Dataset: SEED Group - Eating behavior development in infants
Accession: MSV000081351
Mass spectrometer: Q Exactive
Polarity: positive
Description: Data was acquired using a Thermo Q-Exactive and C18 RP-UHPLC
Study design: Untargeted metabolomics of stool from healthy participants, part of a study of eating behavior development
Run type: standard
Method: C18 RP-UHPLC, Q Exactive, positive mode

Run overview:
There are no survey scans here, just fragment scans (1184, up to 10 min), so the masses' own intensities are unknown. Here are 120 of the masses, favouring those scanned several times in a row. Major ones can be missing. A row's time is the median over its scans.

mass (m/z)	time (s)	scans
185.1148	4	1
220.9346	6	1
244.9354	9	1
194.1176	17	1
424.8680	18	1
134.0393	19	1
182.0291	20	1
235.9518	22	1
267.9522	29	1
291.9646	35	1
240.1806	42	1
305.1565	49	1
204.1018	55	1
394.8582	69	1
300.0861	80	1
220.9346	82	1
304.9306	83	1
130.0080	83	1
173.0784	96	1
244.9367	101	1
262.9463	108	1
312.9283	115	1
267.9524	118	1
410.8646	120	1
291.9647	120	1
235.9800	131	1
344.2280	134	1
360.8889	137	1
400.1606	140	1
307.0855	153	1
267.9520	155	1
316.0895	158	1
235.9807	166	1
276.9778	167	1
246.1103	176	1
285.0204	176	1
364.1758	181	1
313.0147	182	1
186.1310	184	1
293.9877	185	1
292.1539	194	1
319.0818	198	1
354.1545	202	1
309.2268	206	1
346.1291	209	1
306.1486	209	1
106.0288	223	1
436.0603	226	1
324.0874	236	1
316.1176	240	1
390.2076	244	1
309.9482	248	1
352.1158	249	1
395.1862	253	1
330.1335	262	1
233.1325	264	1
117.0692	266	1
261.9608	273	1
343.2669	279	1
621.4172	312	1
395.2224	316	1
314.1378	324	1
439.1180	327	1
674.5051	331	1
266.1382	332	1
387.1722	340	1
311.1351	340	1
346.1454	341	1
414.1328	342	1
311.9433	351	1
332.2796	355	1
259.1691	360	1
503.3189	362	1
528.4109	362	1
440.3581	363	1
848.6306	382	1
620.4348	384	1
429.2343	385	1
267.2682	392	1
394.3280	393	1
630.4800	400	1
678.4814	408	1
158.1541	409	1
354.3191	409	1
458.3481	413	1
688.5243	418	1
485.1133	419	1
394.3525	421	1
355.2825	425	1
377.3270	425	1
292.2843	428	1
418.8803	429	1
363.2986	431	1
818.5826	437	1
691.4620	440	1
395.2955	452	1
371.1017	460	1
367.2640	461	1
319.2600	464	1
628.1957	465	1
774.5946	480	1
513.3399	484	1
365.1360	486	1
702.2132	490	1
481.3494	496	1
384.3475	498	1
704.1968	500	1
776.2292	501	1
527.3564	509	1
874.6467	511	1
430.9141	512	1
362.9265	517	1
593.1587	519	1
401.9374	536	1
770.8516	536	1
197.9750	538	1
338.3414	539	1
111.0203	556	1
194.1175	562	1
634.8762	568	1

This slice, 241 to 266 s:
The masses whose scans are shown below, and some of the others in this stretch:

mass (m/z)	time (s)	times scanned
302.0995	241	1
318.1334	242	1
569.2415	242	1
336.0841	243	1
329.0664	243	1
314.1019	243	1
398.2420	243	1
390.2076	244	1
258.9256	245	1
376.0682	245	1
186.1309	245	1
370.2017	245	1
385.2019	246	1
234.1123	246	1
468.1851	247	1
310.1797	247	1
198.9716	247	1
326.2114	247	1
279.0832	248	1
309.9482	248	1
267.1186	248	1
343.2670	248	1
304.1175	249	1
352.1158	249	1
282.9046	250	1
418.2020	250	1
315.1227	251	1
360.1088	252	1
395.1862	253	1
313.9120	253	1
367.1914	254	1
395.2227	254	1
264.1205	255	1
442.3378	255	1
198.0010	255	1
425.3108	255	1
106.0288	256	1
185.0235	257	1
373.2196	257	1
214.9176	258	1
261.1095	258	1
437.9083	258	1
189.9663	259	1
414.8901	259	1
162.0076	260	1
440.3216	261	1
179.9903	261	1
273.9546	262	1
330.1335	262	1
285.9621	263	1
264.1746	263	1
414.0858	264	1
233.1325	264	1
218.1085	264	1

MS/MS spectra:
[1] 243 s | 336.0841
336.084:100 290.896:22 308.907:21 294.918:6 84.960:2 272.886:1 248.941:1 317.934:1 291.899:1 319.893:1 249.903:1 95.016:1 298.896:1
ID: Ion formula probably C17H15NNaO5+. This ion alone may not settle the call.

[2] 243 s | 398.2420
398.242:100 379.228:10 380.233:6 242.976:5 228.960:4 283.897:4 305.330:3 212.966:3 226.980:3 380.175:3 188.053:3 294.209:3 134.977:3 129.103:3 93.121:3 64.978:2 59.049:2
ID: Losses from the precursor: H2O to 380.233. Fragments with one fitting formula: 59.049 C3H7O+.

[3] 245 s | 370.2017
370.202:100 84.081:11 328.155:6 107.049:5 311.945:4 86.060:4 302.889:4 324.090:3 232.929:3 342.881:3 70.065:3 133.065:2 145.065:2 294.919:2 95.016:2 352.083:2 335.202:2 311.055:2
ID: Losses from the precursor: C3H6 to 328.155. Assigned product ions: 328.155 C19H22NO4+, 133.065 C9H9O+, 107.049 C7H7O+, 86.060 C4H8NO+, 84.081 C5H10N+, 70.065 C4H8N+. Ion formula probably C22H28NO4+. Confidence 0.76.

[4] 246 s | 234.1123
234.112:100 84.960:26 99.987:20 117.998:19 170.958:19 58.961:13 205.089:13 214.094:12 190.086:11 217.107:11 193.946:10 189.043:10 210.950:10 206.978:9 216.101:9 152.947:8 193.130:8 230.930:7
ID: Losses from the precursor: H2O to 216.101. Ion formula probably C13H16NO3+. Much of the strong signal is not assigned to this ion.

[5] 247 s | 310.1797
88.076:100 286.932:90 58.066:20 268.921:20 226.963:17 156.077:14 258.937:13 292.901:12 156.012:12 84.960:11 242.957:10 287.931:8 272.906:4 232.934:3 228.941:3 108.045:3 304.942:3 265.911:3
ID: Fragments with one fitting formula: 88.076 C4H10NO+, 58.066 C3H8N+.

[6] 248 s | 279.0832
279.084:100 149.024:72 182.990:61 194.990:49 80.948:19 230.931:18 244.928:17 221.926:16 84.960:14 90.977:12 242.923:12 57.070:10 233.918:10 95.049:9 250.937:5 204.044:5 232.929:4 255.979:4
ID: Fragments with one fitting formula: 57.070 C4H9+. Ranked ion formulas (unconfirmed): C12H16NaO6+, score 0.09.

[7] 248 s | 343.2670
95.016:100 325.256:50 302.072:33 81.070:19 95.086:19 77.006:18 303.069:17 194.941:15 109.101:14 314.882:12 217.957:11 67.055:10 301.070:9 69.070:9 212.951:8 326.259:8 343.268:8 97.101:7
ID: Losses from the precursor: H2O to 325.256. Fragments with one fitting formula: 109.101 C8H13+, 95.086 C7H11+, 81.070 C6H9+, 69.070 C5H9+, 67.055 C5H7+.

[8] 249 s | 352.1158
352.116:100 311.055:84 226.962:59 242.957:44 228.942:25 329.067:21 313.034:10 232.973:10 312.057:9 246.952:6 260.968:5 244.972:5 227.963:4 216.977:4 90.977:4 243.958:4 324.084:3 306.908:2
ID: Composition C18H19NNaO5+; not identified further. This ion alone may not settle the call. Much of the strong signal is not assigned to this ion.

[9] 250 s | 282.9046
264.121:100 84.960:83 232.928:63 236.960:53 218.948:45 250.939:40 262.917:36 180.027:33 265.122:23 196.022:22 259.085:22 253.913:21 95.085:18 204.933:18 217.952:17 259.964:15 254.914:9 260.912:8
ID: Not annotated.

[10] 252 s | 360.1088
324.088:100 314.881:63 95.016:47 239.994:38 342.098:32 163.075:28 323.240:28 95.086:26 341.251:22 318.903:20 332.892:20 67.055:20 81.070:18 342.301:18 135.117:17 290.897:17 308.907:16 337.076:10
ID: Losses from the precursor: H2O to 342.098, 2 H2O to 324.088. Fragments with one fitting formula: 135.117 C10H15+, 95.086 C7H11+, 81.070 C6H9+, 67.055 C5H7+.

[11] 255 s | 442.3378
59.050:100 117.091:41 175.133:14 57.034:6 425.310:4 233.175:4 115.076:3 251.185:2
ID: Peaks explained: 175.133 C9H19O3+, 117.091 C6H13O2+, 59.050 C3H7O+, 57.034 C3H5O+. Likely PPG (7), CC(O)COC(C)COC(C)COC(C)COC(C)COC(C)COC(C)CO (C21H44O8, [M+NH4]+). Confidence 0.86.
Candidates for C21H44O8 [M+NH4]+, with the chance of each: PPG (7), CC(O)COC(C)COC(C)COC(C)COC(C)COC(C)COC(C)CO (86%) | CC(O)COCC(C)OCC(C)OCC(C)OCC(C)OCC(C)OCC(C)O (3%) | not listed (11%)

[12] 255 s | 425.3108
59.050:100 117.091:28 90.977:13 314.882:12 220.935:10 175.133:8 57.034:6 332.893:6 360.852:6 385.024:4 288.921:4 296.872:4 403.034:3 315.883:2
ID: Appears at about the same time as scan 11, and the two masses fit one molecule, C21H44O8, as [M+NH4]+ there and [M+H]+ here. Likely PPG (7), CC(O)COC(C)COC(C)COC(C)COC(C)COC(C)COC(C)CO (C21H44O8, [M+H]+). Confidence 0.72. Class: Organooxygen compounds.
Candidates for C21H44O8 [M+H]+, with the chance of each: PPG (7), CC(O)COC(C)COC(C)COC(C)COC(C)COC(C)COC(C)CO (72%) | not listed (28%)

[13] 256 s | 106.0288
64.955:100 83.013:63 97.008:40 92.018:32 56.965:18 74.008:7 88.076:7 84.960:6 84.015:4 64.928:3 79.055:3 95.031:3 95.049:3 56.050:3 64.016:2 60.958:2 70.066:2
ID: Unassigned.

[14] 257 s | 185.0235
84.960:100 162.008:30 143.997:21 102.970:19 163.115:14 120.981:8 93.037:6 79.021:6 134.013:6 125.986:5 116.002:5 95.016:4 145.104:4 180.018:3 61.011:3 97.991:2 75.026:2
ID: Likely calcium adduct ion: CaC5H9N2O3+. Confidence 0.93.

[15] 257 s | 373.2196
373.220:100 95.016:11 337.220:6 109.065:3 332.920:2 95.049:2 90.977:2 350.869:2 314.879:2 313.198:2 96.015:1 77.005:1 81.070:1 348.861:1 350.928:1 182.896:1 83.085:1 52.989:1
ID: Losses from the precursor: C2H4O2 to 313.198. Fragments with one fitting formula: 83.085 C6H11+, 81.070 C6H9+.

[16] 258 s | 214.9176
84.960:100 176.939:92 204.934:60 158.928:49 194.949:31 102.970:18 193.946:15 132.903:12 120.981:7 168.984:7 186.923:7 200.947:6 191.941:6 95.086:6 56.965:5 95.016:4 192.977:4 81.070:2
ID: Reads as inorganic or metal-containing ion. Confidence 0.80.

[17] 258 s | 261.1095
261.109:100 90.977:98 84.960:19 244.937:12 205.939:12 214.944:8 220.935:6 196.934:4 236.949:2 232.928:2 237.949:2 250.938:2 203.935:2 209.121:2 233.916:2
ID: Reads as inorganic or metal-containing ion. Confidence 0.80.

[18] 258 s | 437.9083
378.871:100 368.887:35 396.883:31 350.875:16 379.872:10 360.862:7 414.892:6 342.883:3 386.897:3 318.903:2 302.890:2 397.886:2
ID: Reads as inorganic or metal-containing ion. Confidence 0.80.

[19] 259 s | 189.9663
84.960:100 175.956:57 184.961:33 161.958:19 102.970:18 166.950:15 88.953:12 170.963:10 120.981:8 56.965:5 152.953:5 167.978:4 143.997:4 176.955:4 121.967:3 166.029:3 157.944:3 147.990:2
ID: Reads as inorganic or metal-containing ion. Confidence 0.80.

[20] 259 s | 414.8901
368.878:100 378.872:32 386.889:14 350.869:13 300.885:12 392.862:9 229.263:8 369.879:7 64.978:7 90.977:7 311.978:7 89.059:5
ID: Reads as inorganic or metal-containing ion. Confidence 0.80.

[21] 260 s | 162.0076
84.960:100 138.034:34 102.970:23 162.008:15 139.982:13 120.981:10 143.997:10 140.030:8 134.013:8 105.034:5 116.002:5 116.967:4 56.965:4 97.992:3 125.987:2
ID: Reads as metal adduct ion. Confidence 0.64.

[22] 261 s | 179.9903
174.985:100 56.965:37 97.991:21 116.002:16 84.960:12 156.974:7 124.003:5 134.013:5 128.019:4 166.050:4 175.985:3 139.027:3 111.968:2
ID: Likely calcium adduct ion: CaC5H6N3S+. Confidence 0.62.

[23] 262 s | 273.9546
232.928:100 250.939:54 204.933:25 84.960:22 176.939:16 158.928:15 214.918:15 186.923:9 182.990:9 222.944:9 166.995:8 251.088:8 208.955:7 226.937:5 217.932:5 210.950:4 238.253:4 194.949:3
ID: Reads as inorganic or metal-containing ion. Confidence 0.80.

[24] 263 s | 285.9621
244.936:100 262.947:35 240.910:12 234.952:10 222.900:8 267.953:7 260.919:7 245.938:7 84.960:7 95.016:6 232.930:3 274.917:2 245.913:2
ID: Reads as inorganic or metal-containing ion. Confidence 0.80.

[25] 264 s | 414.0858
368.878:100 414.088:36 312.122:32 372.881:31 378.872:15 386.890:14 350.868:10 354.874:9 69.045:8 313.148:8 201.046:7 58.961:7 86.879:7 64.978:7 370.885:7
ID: Reads as inorganic or metal-containing ion. Confidence 0.80.

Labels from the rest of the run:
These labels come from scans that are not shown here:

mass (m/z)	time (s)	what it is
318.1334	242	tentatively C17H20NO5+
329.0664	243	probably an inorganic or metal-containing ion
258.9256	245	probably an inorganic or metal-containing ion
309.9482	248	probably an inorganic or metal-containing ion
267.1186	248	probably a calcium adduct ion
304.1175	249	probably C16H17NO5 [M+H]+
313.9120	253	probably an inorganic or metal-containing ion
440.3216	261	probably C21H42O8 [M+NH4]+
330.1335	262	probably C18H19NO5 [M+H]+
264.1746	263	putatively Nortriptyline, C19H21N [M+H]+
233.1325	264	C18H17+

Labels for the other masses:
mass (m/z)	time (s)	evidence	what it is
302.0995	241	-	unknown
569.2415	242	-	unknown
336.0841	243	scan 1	tentatively C17H15NNaO5+
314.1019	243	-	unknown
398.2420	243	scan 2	unknown
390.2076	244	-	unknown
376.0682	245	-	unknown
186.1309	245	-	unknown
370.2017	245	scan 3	tentatively C22H28NO4+
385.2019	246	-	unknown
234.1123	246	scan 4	tentatively C13H16NO3+ (the spectrum may be mixed)
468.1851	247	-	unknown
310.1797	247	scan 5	unknown
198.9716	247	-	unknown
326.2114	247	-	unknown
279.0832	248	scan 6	unknown
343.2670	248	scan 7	unknown
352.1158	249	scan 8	probably C18H19NNaO5+ (the spectrum may be mixed)
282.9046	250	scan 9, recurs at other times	unknown (perhaps background, or a peak's tail)
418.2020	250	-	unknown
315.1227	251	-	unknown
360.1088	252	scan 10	unknown
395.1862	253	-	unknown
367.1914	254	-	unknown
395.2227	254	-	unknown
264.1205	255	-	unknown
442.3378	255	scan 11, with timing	probably [M+NH4]+ of the molecule that gives 425.3108 (likely PPG (7)), usually a lab contaminant
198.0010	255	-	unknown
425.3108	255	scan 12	likely PPG (7), C21H44O8 [M+H]+, usually a lab contaminant
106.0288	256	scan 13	unknown
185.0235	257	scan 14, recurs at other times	probably a calcium adduct ion (perhaps background, or a peak's tail)
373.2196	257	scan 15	unknown
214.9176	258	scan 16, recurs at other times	probably an inorganic or metal-containing ion (perhaps background, or a peak's tail)
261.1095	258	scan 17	probably an inorganic or metal-containing ion
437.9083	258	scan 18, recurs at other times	probably an inorganic or metal-containing ion (perhaps background, or a peak's tail)
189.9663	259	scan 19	probably an inorganic or metal-containing ion
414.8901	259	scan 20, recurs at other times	probably an inorganic or metal-containing ion (perhaps background, or a peak's tail)
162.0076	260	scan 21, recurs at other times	probably a metal adduct ion (perhaps background, or a peak's tail)
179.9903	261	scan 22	probably a calcium adduct ion
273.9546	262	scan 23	probably an inorganic or metal-containing ion
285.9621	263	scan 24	probably an inorganic or metal-containing ion
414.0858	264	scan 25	probably an inorganic or metal-containing ion
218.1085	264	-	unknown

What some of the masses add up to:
- At 255 s, 2 masses probably come from one molecule, likely PPG (7) (C21H44O8), usually a lab contaminant: 425.3108 [M+H]+ and 442.3378 [M+NH4]+.